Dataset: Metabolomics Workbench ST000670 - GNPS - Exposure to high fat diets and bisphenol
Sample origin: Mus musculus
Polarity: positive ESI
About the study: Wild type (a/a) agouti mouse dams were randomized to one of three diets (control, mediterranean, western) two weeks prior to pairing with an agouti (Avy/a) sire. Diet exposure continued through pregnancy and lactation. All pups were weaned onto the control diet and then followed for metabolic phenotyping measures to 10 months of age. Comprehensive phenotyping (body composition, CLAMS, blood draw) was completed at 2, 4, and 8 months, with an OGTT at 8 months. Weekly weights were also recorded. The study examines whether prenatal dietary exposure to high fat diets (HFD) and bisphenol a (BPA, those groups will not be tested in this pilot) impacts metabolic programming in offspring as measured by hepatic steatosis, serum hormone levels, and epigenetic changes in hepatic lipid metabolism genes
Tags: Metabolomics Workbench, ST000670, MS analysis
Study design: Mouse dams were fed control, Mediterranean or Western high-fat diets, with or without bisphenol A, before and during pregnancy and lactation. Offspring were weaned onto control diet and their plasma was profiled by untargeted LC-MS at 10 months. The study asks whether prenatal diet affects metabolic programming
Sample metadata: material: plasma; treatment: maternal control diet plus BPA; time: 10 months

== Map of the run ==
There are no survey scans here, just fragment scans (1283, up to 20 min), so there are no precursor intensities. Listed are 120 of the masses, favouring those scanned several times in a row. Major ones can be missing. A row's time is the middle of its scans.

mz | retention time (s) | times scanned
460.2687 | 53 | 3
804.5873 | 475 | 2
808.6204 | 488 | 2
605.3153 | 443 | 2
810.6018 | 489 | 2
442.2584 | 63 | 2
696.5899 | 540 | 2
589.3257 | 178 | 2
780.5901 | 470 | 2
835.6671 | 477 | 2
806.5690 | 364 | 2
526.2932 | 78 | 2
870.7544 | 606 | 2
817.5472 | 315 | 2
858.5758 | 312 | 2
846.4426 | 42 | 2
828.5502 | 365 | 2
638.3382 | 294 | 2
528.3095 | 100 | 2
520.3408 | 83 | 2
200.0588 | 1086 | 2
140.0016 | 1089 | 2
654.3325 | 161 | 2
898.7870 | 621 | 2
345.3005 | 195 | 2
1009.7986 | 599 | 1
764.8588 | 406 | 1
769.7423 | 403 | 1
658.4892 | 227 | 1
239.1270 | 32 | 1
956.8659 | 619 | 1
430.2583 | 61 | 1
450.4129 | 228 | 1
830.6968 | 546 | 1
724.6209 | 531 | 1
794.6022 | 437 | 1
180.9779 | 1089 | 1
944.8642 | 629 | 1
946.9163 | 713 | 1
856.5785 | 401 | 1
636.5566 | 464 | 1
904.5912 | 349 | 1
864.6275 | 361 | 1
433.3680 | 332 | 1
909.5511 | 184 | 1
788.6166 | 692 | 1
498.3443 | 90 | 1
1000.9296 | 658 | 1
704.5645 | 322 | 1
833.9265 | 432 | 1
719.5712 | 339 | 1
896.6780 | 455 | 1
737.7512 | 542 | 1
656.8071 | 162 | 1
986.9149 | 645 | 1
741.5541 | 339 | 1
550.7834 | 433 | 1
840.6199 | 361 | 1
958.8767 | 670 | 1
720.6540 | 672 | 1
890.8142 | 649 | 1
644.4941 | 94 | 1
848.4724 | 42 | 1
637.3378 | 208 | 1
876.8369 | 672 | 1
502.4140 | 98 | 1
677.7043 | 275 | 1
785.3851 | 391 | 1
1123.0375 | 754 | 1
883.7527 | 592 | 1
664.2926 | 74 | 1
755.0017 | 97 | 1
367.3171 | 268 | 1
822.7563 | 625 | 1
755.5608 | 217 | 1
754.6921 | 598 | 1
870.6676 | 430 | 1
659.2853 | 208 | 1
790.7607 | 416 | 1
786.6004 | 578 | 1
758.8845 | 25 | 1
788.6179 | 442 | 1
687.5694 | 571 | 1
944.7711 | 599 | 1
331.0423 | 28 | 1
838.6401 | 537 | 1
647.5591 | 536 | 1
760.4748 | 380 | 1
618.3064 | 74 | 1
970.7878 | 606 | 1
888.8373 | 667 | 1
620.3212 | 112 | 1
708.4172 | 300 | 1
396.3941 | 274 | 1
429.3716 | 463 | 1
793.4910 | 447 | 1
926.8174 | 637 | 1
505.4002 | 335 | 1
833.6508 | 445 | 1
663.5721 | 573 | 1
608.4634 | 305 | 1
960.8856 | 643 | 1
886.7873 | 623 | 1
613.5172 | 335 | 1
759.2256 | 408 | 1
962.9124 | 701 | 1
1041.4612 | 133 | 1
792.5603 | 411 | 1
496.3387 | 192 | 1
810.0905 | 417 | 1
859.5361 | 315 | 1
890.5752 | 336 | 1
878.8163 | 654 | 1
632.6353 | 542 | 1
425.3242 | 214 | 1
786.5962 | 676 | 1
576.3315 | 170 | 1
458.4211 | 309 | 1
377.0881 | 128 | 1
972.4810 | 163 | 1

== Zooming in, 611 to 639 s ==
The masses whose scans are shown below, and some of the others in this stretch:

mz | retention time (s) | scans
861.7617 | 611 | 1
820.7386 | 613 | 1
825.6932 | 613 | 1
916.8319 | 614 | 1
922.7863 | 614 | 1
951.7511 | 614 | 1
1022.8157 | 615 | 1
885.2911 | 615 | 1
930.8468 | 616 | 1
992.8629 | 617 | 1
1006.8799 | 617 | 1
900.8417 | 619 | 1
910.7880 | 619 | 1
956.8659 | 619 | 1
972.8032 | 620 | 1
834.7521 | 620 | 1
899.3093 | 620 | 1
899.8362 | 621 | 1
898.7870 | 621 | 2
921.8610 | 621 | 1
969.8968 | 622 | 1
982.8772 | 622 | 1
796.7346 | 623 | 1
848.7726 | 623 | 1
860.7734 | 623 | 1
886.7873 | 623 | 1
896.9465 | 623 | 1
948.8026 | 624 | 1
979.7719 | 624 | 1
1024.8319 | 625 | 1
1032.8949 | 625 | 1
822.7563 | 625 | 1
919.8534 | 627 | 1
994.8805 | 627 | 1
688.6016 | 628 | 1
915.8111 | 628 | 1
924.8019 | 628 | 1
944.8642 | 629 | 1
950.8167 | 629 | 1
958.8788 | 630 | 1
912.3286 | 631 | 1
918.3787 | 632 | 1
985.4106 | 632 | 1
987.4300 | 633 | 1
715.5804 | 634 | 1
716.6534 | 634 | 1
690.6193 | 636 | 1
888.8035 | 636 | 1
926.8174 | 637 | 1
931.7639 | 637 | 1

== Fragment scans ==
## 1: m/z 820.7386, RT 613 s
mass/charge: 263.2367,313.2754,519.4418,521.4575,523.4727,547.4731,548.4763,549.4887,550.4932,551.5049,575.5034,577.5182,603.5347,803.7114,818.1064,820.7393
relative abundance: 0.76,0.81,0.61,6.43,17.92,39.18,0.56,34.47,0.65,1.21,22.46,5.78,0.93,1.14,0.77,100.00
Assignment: [M+NH4]+ of TG 48:2, C51H94O6 (rule-based lipid annotation). Only the total of carbons and double bonds is known.
Peaks: 521.4575 = C33H61O4+; 523.4727 = C33H63O4+; 547.4731 = C35H63O4+; 549.4887 = C35H65O4+; 575.5034 = C37H67O4+; 577.5182 = C37H69O4+; 820.7393 = C51H98NO6+ precursor

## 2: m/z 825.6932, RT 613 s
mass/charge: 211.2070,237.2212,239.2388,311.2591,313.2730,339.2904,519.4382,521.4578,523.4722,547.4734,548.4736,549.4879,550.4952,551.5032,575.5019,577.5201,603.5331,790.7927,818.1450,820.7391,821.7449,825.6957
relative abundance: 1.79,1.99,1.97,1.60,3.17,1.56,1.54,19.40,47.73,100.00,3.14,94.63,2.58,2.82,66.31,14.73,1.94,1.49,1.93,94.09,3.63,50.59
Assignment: Appears at about the same time as scan 1, and together they fit one molecule, C51H94O6, as [M+NH4]+ there and [M+Na]+ here. So this ion is probably C51H94NaO6+.

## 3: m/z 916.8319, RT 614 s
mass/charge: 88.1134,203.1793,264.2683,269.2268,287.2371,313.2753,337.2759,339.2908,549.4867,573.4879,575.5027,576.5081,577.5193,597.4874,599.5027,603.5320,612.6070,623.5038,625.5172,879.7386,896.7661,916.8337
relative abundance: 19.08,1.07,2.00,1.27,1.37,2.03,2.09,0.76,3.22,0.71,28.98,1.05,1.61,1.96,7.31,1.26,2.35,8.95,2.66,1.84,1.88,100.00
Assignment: Likely formula C58H106O6 ([M+NH4]+, ion C58H110NO6+).

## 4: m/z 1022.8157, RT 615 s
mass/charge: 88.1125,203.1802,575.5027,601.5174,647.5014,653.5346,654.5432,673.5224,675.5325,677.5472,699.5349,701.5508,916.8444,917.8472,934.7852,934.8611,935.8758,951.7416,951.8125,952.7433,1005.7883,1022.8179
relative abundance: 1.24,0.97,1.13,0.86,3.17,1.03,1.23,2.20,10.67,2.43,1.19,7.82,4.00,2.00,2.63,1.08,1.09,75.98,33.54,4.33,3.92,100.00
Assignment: Best ion formula, uncertain: C67H108NO6+.
Peaks: 647.5014 = C43H67O4+; 675.5325 = C45H71O4+; 701.5508 = C47H73O4+; 951.7416 = C63H99O6+ loss of C4H9N; 951.8125 = C65H107O4+ loss of C2HNO2; 1005.7883 = C67H105O6+ loss of NH3; 1022.8179 = C67H108NO6+ precursor

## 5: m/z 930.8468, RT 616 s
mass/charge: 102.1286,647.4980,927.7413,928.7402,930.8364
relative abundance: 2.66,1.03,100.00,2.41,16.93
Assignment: Ion formula C59H112NO6+; adduct and structure open. A better scan would help confirm this. Much of the strong signal is not assigned to this ion.

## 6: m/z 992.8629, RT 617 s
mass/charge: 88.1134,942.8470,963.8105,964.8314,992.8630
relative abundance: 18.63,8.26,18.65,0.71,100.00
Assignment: Best ion formula, uncertain: C64H114NO6+. A better scan would help confirm this.

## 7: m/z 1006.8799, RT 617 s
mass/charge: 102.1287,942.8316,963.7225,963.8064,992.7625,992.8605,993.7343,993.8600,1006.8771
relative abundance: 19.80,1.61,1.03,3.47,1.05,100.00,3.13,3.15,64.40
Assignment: Best ion formula, uncertain: C65H116NO6+. A better scan would help confirm this. (p = 0.79).
Peaks: 992.8605 = C64H114NO6+ loss of CH2; 1006.8771 = C65H116NO6+ precursor

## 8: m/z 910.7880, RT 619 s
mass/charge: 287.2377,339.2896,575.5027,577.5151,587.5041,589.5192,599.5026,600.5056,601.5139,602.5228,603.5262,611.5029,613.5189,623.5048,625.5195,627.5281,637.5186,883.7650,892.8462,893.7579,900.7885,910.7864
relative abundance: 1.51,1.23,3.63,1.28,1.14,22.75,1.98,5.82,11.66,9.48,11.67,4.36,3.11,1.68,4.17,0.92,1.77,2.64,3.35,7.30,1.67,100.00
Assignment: Best ion formula, uncertain: C58H104NO6+. (p = 0.89). Likely class: Glycerolipids.
Peaks: 287.2377 = C20H31O+; 339.2896 = C21H39O3+; 575.5027 = C37H67O4+; 587.5041 = C38H67O4+; 589.5192 = C38H69O4+; 599.5026 = C39H67O4+; 603.5262 = C38H69NO4+•; 611.5029 = C40H67O4+; 613.5189 = C40H69O4+; 623.5048 = C41H67O4+; 625.5195 = C41H69O4+; 637.5186 = C42H69O4+; 883.7650 = C56H101NO6+•; 893.7579 = C58H101O6+ loss of NH3; 910.7864 = C58H104NO6+ precursor

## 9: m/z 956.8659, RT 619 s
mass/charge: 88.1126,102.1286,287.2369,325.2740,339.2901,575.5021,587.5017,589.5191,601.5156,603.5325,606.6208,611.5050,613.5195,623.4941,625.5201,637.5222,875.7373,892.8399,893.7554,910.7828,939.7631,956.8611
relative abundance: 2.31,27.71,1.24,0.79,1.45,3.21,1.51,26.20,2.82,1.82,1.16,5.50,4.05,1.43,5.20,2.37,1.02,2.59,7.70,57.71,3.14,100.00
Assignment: Best ion formula, uncertain: C61H114NO6+.

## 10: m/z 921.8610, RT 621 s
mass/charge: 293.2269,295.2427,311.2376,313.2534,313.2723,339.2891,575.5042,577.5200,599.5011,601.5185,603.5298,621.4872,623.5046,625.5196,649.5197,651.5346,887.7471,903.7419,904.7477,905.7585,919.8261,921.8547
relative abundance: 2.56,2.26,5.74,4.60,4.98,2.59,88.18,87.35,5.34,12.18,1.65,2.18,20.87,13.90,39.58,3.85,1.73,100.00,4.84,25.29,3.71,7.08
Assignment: Best ion formula, uncertain: C62H113O4+. A better scan would help confirm this. (p = 0.68).
Peaks: 311.2376 = C22H31O+; 313.2534 = C22H33O+; 575.5042 = C37H67O4+; 577.5200 = C37H69O4+; 599.5011 = C39H67O4+; 601.5185 = C39H69O4+; 625.5196 = C41H69O4+; 921.8547 = C62H113O4+ precursor

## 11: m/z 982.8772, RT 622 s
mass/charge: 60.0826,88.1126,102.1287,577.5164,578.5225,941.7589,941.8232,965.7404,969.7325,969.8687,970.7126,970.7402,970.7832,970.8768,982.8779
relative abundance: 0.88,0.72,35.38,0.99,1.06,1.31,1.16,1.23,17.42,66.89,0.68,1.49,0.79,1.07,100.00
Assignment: Best ion formula, uncertain: C63H116NO6+. (p = 0.51).
Peaks: 969.8687 = C62H115NO6+•; 982.8779 = C63H116NO6+ precursor

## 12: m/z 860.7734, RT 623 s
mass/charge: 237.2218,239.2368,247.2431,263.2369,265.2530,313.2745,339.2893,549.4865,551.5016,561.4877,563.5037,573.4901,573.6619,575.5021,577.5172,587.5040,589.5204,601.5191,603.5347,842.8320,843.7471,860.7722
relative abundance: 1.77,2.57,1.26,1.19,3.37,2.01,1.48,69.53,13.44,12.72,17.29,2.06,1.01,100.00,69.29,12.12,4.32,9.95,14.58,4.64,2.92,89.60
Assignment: [M+NH4]+ of TG 51:3, C54H98O6 (rule-based lipid annotation). Sum composition; the individual chains are not resolved.
Peaks: 549.4865 = C35H65O4+; 551.5016 = C35H67O4+; 561.4877 = C36H65O4+; 563.5037 = C36H67O4+; 575.5021 = C37H67O4+; 577.5172 = C37H69O4+; 587.5040 = C38H67O4+; 589.5204 = C38H69O4+; 601.5191 = C39H69O4+; 603.5347 = C39H71O4+; 860.7722 = C54H102NO6+ precursor

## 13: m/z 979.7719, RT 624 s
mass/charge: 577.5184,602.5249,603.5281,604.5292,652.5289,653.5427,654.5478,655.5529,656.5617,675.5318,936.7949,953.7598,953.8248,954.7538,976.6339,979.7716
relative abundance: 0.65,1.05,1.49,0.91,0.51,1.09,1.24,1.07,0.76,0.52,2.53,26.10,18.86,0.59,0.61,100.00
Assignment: Best ion formula, uncertain: C63H104NaO6+. This ion alone may not settle the call.

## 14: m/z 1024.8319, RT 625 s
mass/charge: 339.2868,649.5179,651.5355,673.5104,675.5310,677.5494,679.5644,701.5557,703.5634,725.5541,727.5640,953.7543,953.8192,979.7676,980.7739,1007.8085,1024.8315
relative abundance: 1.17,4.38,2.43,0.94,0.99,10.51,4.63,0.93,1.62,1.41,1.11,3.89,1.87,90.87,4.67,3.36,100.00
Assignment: Ion formula C67H110NO6+; adduct and structure open.

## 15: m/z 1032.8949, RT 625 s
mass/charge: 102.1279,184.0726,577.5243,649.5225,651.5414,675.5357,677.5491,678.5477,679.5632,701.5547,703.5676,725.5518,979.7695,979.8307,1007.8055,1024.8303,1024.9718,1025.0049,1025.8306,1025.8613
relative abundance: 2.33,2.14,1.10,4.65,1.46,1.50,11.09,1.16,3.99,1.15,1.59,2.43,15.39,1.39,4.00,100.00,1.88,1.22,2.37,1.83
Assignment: Ion formula C67H118NO6+; adduct and structure open. Much of the strong signal is not assigned to this ion.

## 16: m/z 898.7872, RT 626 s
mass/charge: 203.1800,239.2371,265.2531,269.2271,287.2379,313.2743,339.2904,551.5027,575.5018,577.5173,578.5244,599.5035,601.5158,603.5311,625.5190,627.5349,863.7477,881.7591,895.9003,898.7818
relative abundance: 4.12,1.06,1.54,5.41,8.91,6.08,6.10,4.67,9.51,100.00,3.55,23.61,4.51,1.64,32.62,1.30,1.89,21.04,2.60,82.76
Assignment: Lipid: TG 54:5 (C57H100O6, [M+NH4]+). Only the total of carbons and double bonds is known.
Peaks: 203.1800 = C15H23+; 269.2271 = C20H29+; 287.2379 = C20H31O+; 313.2743 = C19H37O3+; 339.2904 = C21H39O3+; 551.5027 = C35H67O4+; 575.5018 = C37H67O4+; 577.5173 = C37H69O4+; 599.5035 = C39H67O4+; 625.5190 = C41H69O4+; 881.7591 = C57H101O6+ loss of NH3; 898.7818 = C57H104NO6+ precursor

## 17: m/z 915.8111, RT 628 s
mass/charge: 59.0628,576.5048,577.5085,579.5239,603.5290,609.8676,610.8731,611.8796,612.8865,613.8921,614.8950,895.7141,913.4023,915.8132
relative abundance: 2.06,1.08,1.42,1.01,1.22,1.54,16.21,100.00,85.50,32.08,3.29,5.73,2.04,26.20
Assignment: Ion formula C57H107N2O6+; adduct and structure open. This ion alone may not settle the call. Much of the strong signal is not assigned to this ion.

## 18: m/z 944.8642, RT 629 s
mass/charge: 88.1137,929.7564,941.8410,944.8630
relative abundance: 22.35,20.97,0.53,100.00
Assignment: Best ion formula, uncertain: C60H114NO6+.

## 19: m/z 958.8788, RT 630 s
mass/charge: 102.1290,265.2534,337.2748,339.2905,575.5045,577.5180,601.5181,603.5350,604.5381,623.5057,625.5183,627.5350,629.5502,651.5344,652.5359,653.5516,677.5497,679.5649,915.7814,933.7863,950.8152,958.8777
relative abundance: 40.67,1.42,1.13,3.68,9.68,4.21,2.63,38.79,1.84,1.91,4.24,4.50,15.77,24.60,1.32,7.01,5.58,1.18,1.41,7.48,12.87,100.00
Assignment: Ion formula C61H116NO6+; adduct and structure open.

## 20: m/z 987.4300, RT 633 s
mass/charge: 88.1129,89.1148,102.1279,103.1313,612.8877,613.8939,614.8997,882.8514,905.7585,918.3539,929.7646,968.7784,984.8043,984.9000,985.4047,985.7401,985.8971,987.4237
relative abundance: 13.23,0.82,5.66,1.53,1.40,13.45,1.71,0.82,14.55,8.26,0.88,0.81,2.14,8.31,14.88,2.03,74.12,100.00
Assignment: By mass alone: 102.1279 C6H16N+, 88.1129 C5H14N+.

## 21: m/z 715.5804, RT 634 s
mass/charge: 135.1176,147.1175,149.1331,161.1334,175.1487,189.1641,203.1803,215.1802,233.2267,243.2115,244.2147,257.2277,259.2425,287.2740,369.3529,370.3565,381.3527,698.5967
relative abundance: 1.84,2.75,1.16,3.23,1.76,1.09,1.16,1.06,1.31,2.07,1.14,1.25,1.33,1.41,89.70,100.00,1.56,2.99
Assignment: Formula candidates: C40H79N2O8+ 0.14.

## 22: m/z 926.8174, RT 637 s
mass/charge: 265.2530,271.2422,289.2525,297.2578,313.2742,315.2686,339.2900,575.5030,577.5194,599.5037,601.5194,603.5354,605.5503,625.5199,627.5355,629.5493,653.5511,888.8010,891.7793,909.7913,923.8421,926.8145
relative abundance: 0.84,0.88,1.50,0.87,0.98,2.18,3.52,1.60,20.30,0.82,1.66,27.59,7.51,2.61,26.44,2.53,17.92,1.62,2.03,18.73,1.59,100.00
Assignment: Level 3: TG 56:5 | C59H104O6 | [M+NH4]+. Only the total of carbons and double bonds is known.
Peaks: 289.2525 = C20H33O+; 315.2686 = C22H35O+; 339.2900 = C21H39O3+; 575.5030 = C37H67O4+; 577.5194 = C37H69O4+; 601.5194 = C39H69O4+; 603.5354 = C39H71O4+; 605.5503 = C39H73O4+; 625.5199 = C41H69O4+; 627.5355 = C41H71O4+; 629.5493 = C41H73O4+; 653.5511 = C43H73O4+; 888.8010 = C56H106NO6+ loss of C3H2; 891.7793 = C59H103O5+ loss of H2O + NH3; 909.7913 = C59H105O6+ loss of NH3; 926.8145 = C59H108NO6+ precursor

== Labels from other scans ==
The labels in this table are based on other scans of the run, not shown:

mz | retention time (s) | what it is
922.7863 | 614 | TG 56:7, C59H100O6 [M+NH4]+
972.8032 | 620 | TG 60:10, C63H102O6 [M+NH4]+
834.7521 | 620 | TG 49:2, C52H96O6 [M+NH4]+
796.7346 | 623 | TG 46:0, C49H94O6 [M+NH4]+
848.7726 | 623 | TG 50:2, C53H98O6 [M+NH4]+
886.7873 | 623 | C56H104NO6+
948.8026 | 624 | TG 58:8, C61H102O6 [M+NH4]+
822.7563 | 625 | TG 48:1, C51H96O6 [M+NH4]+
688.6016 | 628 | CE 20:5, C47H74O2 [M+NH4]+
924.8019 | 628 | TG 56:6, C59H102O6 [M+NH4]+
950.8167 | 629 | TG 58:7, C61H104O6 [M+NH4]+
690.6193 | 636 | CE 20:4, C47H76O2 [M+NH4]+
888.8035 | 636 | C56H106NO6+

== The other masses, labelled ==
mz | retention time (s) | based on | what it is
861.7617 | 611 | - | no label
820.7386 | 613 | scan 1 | TG 48:2, C51H94O6 [M+NH4]+
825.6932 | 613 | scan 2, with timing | probably [M+Na]+ of the molecule that gives 820.7386 (TG 48:2)
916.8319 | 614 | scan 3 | probably C58H106O6 [M+NH4]+
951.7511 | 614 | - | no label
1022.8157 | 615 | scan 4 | tentatively C67H108NO6+
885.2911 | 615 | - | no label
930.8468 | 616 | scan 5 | probably C59H112NO6+ (the spectrum may be mixed)
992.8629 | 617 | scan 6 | tentatively C64H114NO6+
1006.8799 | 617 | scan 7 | tentatively C65H116NO6+
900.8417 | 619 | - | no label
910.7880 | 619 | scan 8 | tentatively C58H104NO6+
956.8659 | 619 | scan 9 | tentatively C61H114NO6+
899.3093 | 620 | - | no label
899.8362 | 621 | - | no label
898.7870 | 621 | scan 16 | TG 54:5, C57H100O6 [M+NH4]+
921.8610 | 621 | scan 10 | tentatively C62H113O4+
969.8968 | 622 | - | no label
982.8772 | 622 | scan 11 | tentatively C63H116NO6+
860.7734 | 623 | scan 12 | TG 51:3, C54H98O6 [M+NH4]+
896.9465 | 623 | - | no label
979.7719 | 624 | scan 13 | tentatively C63H104NaO6+
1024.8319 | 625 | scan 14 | probably C67H110NO6+
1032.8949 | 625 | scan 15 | probably C67H118NO6+ (the spectrum may be mixed)
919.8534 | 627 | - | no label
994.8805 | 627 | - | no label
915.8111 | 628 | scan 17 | probably C57H107N2O6+ (the spectrum may be mixed)
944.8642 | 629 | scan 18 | tentatively C60H114NO6+
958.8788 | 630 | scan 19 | probably C61H116NO6+
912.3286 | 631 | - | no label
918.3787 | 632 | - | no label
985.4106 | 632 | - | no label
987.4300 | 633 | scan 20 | no label
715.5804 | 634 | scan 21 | no label
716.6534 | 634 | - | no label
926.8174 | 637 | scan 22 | TG 56:5, C59H104O6 [M+NH4]+
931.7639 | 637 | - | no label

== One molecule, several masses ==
- At 613 s, 2 masses probably come from one molecule, TG 48:2 (C51H94O6): 820.7386 [M+NH4]+ and 825.6932 [M+Na]+.